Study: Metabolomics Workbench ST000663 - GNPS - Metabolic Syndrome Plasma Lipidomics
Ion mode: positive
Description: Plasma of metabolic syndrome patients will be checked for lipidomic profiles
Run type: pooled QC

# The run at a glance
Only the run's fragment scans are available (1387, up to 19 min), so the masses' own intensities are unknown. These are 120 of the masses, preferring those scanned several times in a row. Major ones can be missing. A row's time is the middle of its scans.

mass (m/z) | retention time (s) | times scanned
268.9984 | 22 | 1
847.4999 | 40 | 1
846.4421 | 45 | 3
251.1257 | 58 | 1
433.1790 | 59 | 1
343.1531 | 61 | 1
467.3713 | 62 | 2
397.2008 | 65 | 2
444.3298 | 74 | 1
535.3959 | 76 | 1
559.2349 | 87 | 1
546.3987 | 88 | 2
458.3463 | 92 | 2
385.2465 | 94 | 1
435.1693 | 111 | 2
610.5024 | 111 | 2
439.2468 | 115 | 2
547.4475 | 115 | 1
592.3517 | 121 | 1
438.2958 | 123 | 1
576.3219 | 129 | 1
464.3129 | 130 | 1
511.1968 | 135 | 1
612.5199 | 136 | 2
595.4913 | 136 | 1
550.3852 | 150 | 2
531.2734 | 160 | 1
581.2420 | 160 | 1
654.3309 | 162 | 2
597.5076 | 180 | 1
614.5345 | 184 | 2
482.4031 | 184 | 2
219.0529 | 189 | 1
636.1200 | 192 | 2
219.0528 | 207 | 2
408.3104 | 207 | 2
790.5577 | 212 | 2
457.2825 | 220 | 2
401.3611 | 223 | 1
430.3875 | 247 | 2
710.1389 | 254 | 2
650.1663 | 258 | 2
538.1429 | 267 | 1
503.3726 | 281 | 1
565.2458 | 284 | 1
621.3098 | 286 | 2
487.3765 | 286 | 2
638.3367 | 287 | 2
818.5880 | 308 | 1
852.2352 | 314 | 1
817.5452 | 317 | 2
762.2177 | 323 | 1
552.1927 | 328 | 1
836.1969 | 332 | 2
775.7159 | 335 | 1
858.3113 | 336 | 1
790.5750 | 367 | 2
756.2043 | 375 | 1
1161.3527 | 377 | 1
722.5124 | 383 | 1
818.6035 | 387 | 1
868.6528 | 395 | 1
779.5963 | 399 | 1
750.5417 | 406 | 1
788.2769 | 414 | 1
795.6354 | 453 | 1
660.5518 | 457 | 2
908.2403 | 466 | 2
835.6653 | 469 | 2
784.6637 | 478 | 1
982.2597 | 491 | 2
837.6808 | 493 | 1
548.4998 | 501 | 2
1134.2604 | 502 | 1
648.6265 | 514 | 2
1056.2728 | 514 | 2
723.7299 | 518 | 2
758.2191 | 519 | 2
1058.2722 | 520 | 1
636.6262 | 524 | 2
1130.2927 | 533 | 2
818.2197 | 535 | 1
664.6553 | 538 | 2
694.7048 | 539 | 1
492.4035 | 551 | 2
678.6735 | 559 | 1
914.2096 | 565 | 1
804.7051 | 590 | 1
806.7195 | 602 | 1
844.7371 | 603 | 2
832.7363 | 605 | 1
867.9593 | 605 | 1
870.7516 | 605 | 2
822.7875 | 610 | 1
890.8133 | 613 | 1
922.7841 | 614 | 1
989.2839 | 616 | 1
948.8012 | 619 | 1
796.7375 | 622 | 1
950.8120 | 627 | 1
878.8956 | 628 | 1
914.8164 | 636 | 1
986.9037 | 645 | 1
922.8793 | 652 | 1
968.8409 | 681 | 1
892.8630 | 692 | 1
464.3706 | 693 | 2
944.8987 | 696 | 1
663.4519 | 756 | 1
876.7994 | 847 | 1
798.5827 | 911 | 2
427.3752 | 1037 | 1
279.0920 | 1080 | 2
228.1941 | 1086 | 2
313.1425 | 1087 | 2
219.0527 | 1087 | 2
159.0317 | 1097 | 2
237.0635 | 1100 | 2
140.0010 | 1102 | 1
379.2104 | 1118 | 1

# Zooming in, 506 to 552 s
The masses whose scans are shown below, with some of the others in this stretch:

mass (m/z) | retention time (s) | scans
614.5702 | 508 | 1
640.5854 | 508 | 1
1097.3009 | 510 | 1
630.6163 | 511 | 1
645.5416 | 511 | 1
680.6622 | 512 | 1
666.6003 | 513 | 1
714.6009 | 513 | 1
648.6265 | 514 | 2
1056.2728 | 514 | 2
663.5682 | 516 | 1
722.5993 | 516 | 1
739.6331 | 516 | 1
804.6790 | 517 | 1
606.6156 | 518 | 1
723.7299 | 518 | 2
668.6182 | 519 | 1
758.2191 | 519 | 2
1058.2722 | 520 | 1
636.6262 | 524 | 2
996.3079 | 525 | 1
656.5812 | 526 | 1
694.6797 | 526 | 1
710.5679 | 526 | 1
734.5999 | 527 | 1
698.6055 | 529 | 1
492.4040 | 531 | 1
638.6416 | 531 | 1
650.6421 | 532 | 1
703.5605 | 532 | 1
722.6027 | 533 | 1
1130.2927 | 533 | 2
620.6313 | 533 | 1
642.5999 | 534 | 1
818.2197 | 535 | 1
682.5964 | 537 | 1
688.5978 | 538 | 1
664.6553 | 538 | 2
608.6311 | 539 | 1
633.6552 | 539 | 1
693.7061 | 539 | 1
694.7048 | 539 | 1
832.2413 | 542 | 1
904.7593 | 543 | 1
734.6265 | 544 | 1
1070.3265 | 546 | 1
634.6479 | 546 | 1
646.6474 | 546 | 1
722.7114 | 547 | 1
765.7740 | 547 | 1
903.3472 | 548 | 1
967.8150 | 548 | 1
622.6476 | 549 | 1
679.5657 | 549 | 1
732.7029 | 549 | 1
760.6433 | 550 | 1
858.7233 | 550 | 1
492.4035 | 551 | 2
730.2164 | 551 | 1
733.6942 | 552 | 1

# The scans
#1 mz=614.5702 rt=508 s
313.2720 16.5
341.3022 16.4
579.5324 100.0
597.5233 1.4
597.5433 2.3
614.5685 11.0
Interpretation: Tentative composition C37H76NO5+.
Peaks:
- 614.5685 = C37H76NO5+ (precursor)
- 579.5324 = C37H71O4+ loss of H2O + NH3
- 313.2720 = C19H37O3+

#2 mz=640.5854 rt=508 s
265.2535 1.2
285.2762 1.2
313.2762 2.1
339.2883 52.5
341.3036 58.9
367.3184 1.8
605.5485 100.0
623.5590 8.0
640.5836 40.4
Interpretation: Fragments are those of a diacylglycerol. Mass fits DG 18:0_18:1, C39H74O5, as [M+NH4]+.
Peaks:
- 640.5836 = C39H78NO5+ (precursor)
- 623.5590 = C39H75O5+ loss of NH3
- 605.5485 = C39H73O4+ loss of H2O + NH3
- 341.3036 = C21H41O3+
- 339.2883 = C21H39O3+

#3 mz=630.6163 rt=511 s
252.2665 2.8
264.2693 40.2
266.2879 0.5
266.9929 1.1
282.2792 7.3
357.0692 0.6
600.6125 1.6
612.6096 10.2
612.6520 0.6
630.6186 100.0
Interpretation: The ion is C42H80NO2+. Class: Sphingolipids.
Peaks:
- 630.6186 = C42H80NO2+ (precursor)
- 612.6096 = C42H78NO+ loss of H2O
- 282.2792 = C18H36NO+
- 264.2693 = C18H34N+

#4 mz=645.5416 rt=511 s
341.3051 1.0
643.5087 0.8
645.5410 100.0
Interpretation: Appears at about the same time as scan 2, and together they fit one molecule, C39H74O5, as [M+NH4]+ there and [M+Na]+ here. That would make the ion C39H74NaO5+.
Peaks:
- 645.5410 = C39H74NaO5+ (precursor)
- 341.3051 = C21H41O3+

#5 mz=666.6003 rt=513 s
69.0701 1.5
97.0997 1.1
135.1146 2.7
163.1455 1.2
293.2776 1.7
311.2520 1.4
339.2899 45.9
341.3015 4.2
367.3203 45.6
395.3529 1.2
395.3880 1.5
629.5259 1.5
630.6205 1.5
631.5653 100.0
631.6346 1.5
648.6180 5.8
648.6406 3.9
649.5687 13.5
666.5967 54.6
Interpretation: Lipid: DG 18:1_20:1 (C41H76O5, [M+NH4]+).
Peaks:
- 666.5967 = C41H80NO5+ (precursor)
- 631.5653 = C41H75O4+ loss of H2O + NH3
- 367.3203 = C23H43O3+
- 339.2899 = C21H39O3+

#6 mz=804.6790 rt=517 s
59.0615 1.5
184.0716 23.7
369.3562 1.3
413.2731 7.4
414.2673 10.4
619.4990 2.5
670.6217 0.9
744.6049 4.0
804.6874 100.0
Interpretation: [M+H]+ of PC O-38:0, C46H94NO7P (rule-based lipid annotation).

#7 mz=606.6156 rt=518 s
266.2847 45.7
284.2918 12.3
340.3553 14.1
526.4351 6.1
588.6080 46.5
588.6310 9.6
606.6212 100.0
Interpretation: The ion is C40H80NO2+. Class: Sphingolipids.
Peaks:
- 606.6212 = C40H80NO2+ (precursor)
- 588.6080 = C40H78NO+ loss of H2O
- 340.3553 = C22H46NO+
- 266.2847 = C18H36N+

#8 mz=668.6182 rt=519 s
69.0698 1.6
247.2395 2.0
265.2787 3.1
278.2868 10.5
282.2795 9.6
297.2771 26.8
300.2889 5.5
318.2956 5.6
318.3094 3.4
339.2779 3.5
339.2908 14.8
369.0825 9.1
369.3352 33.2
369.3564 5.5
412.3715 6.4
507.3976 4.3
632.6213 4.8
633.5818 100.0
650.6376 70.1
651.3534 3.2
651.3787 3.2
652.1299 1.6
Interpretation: Fragments are those of a diacylglycerol. Mass fits DG 18:1_20:0, C41H78O5, as [M+NH4]+.
Peaks:
- 633.5818 = C41H77O4+ loss of H2O + NH3
- 369.3352 = C23H45O3+
- 339.2908 = C21H39O3+
- 300.2889 = C18H38NO2+
- 297.2771 = C19H37O2+
- 282.2795 = C18H36NO+

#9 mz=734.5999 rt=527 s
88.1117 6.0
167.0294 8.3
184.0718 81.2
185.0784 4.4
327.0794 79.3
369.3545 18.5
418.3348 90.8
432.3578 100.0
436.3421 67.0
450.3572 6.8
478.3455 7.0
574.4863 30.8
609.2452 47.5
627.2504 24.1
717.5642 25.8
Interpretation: Level 3: PC O-33:0 | C41H84NO7P | [M+H]+.
Peaks:
- 432.3578 = C24H51NO3P+
- 88.1117 = C5H14N+

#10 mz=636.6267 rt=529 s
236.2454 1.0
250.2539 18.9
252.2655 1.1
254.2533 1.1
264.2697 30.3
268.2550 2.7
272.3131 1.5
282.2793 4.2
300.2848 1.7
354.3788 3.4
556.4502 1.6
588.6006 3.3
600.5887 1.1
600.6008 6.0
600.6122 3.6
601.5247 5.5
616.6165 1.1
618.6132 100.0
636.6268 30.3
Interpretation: [M+H]+ of Cer 41:1;O2, C41H81NO3 (rule-based lipid annotation). Only the total of carbons and double bonds is known.
Peaks:
- 636.6268 = C41H82NO3+ (precursor)
- 282.2793 = C18H36NO+
- 264.2697 = C18H34N+
- 250.2539 = C17H32N+

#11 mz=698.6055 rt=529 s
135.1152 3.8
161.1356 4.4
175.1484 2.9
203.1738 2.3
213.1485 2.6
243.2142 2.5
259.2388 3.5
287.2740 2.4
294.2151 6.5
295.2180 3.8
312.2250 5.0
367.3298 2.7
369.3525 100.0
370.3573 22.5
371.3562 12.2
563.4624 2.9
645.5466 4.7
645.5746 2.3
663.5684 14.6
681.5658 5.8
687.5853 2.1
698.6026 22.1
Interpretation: C45H80NO4+; most likely C45H76O4 as [M+NH4]+. No structure assigned. Class: Steroids and steroid derivatives.
Peaks:
- 698.6026 = C45H80NO4+ (precursor)
- 663.5684 = C45H75O3+ loss of H2O + NH3
- 369.3525 = C27H45+

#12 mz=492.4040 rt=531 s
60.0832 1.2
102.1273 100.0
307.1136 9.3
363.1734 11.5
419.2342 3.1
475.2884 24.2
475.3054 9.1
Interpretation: By mass alone: 102.1273 C6H16N+. Ranked ion formulas (unconfirmed): C30H54NO4+ 0.10.

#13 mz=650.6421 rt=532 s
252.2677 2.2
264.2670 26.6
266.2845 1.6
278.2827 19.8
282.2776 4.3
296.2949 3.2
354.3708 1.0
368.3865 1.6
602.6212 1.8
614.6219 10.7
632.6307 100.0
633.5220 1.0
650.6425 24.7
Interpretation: The ion is C42H84NO3+. Class: Sphingolipids.
Peaks:
- 650.6425 = C42H84NO3+ (precursor)
- 632.6307 = C42H82NO2+ loss of H2O
- 614.6219 = C42H80NO+ loss of 2 H2O
- 282.2776 = C18H36NO+
- 278.2827 = C19H36N+
- 264.2670 = C18H34N+

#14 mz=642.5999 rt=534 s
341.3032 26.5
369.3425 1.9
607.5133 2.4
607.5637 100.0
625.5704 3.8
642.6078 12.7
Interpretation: DG 18:0_18:0, C39H76O5, [M+NH4]+; diacylglycerol by its class-specific fragments. The spectrum gives chain length, not branching or attachment site.
Peaks:
- 642.6078 = C39H80NO5+ (precursor)
- 607.5637 = C39H75O4+ loss of H2O + NH3
- 341.3032 = C21H41O3+

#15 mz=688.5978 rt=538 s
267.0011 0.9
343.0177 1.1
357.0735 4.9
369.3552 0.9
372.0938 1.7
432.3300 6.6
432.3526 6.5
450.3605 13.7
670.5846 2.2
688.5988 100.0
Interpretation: Tentative composition C42H83KNO3+. This ion alone may not settle the call.

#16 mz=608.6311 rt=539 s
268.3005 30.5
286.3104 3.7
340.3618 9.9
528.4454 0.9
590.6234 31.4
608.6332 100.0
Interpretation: C40H82NO2+; most likely C40H81NO2 as [M+H]+. No structure assigned. Class: Fatty Acyls.
Peaks:
- 608.6332 = C40H82NO2+ (precursor)
- 590.6234 = C40H80NO+ loss of H2O
- 286.3104 = C18H40NO+
- 268.3005 = C18H38N+

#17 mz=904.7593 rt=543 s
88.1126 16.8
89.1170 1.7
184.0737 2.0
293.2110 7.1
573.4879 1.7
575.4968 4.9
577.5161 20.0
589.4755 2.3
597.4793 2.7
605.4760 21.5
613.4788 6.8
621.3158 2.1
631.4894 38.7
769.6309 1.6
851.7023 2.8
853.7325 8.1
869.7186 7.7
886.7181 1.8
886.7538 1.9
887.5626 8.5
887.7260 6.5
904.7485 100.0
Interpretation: The ion is C55H102NO8+. Class: Glycerolipids.
Peaks:
- 904.7485 = C55H102NO8+ (precursor)
- 886.7538 = C55H100NO7+ loss of H2O
- 869.7186 = C55H97O7+ loss of H2O + NH3
- 631.4894 = C39H67O6+
- 605.4760 = C37H65O6+
- 577.5161 = C37H69O4+
- 573.4879 = C37H65O4+
- 293.2110 = C18H29O3+

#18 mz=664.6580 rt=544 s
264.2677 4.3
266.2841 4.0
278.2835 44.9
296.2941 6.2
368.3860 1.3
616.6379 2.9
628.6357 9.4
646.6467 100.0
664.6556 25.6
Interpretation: C43H86NO3+; most likely C43H85NO3 as [M+H]+. No structure assigned. Class: Sphingolipids.
Peaks:
- 664.6556 = C43H86NO3+ (precursor)
- 646.6467 = C43H84NO2+ loss of H2O
- 628.6357 = C43H82NO+ loss of 2 H2O
- 296.2941 = C19H38NO+
- 278.2835 = C19H36N+
- 266.2841 = C18H36N+
- 264.2677 = C18H34N+

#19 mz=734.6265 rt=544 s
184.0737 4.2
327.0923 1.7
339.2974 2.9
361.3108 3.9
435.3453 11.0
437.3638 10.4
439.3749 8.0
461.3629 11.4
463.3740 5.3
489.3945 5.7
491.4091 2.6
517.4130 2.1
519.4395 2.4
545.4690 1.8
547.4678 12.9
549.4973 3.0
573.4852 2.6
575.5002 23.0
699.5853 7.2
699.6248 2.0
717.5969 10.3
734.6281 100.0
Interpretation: Level 3: TG 42:3 | C45H80O6 | [M+NH4]+. Sum composition; the individual chains are not resolved.
Peaks:
- 734.6281 = C45H84NO6+ (precursor)
- 575.5002 = C37H67O4+
- 573.4852 = C37H65O4+
- 519.4395 = C33H59O4+
- 491.4091 = C31H55O4+
- 489.3945 = C31H53O4+
- 461.3629 = C29H49O4+
- 437.3638 = C27H49O4+
- 435.3453 = C27H47O4+
- 361.3108 = C24H41O2+

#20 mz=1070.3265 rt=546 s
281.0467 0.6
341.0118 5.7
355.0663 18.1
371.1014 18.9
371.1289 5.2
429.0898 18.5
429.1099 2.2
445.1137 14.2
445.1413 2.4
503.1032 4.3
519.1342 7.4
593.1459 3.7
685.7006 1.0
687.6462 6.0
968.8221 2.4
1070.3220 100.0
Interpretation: Reads as siloxane background ion.

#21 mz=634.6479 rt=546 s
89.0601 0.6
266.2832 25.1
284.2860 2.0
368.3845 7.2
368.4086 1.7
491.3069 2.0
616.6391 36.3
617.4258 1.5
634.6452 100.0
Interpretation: The ion is C42H84NO2+.
Peaks:
- 634.6452 = C42H84NO2+ (precursor)
- 616.6391 = C42H82NO+ loss of H2O
- 266.2832 = C18H36N+

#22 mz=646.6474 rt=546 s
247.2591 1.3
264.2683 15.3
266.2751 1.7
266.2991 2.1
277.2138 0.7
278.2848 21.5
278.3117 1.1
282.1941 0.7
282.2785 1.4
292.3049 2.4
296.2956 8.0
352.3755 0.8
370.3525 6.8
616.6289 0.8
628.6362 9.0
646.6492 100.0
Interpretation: The ion is C43H84NO2+. Class: Sphingolipids.
Peaks:
- 646.6492 = C43H84NO2+ (precursor)
- 628.6362 = C43H82NO+ loss of H2O
- 296.2956 = C19H38NO+
- 282.2785 = C18H36NO+
- 278.2848 = C19H36N+
- 264.2683 = C18H34N+

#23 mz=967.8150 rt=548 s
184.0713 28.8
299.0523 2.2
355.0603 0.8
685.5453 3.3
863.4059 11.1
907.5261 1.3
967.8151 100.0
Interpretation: Tentative composition C57H112N2O7P+. This scan alone may not settle the call.

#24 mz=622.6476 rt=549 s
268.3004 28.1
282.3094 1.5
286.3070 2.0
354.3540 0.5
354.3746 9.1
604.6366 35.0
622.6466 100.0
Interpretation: C41H84NO2+; most likely C41H83NO2 as [M+H]+. No structure assigned. Class: Fatty Acyls.
Peaks:
- 622.6466 = C41H84NO2+ (precursor)
- 604.6366 = C41H82NO+ loss of H2O
- 354.3746 = C23H48NO+
- 268.3004 = C18H38N+
Candidates for C41H83NO2 [M+H]+, with the chance of each:
- 0.19 CCCCCCCCCCCCCCCCCCCCCCC(=O)NC(C)C(O)CCCCCCCCCCCCCCC (in silico)
- 0.81 none of these

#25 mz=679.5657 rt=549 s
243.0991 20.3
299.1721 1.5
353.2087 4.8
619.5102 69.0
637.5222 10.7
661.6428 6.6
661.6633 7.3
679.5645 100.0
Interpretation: Tentative composition C45H75O4+. This ion alone may not settle the call.
Peaks:
- 679.5645 = C45H75O4+ (precursor)
- 637.5222 = C42H69O4+ loss of C3H6
- 619.5102 = C42H67O3+ loss of C3H8O
- 353.2087 = C23H29O3+

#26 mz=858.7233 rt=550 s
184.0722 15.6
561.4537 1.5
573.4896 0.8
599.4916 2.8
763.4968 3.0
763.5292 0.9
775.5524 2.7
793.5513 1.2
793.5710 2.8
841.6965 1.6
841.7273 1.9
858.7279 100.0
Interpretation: Tentative composition C50H101NO7P+.
Peaks:
- 858.7279 = C50H101NO7P+ (precursor)
- 184.0722 = C5H15NO4P+

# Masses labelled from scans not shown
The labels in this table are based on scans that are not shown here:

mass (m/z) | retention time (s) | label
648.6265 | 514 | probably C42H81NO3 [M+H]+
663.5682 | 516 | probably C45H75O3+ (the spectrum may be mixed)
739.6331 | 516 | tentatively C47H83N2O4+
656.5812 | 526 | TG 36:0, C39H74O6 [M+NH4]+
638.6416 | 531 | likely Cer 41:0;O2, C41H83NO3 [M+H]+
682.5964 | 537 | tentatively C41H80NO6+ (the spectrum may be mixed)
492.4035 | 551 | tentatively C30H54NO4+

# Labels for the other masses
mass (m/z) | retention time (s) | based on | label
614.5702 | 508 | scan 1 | tentatively C37H76NO5+
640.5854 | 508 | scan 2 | DG 18:0_18:1, C39H74O5 [M+NH4]+
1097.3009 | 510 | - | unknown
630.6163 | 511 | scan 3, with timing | probably [M+H-H2O]+ of the molecule that gives 648.6265 (C42H81NO3)
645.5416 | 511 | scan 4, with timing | probably [M+Na]+ of the molecule that gives 640.5854 (DG 18:0_18:1)
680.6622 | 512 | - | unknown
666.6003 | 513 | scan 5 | DG 18:1_20:1, C41H76O5 [M+NH4]+
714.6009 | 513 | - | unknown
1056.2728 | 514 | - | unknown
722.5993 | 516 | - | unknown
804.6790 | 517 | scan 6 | PC O-38:0, C46H94NO7P [M+H]+
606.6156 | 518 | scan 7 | C40H80NO2+
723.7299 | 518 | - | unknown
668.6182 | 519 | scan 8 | DG 18:1_20:0, C41H78O5 [M+NH4]+
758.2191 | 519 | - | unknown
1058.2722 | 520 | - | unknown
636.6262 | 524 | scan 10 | Cer 41:1;O2, C41H81NO3 [M+H]+
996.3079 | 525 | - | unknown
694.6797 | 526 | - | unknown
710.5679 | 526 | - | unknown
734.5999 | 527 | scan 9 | PC O-33:0, C41H84NO7P [M+H]+
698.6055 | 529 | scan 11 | probably C45H76O4 [M+NH4]+
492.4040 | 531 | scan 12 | unknown
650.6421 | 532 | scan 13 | C42H84NO3+
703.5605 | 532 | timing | probably [M+Na]+ of the molecule that gives 698.6055 (C45H76O4)
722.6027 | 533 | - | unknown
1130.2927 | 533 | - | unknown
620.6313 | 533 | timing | probably [M+H-H2O]+ of the molecule that gives 638.6416 (likely Cer 41:0;O2)
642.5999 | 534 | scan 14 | DG 18:0_18:0, C39H76O5 [M+NH4]+
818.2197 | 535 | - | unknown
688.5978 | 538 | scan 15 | tentatively C42H83KNO3+
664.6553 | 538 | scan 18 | probably C43H85NO3 [M+H]+
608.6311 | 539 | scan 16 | probably C40H81NO2 [M+H]+
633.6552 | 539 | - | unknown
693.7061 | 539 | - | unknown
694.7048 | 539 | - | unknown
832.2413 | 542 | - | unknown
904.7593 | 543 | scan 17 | C55H102NO8+
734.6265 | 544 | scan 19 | TG 42:3, C45H80O6 [M+NH4]+
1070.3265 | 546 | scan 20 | probably a siloxane background ion
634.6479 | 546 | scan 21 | C42H84NO2+
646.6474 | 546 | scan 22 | C43H84NO2+
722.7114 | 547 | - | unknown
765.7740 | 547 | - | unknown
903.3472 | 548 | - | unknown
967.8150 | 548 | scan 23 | tentatively C57H112N2O7P+
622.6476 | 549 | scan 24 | probably C41H83NO2 [M+H]+
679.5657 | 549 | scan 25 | tentatively C45H75O4+
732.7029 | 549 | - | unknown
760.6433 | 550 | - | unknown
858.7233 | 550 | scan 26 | tentatively C50H101NO7P+
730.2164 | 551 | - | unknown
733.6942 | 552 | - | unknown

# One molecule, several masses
- At 508 s, 2 masses probably come from one molecule, DG 18:0_18:1 (C39H74O5): 640.5854 [M+NH4]+ and 645.5416 [M+Na]+.
- At 514 s, 2 masses probably come from one molecule, C42H81NO3: 648.6265 [M+H]+ and 630.6163 [M+H-H2O]+.
- At 529 s, 2 masses probably come from one molecule, C45H76O4: 698.6055 [M+NH4]+ and 703.5605 [M+Na]+.
- At 531 s, 2 masses probably come from one molecule, likely Cer 41:0;O2 (C41H83NO3): 638.6416 [M+H]+ and 620.6313 [M+H-H2O]+.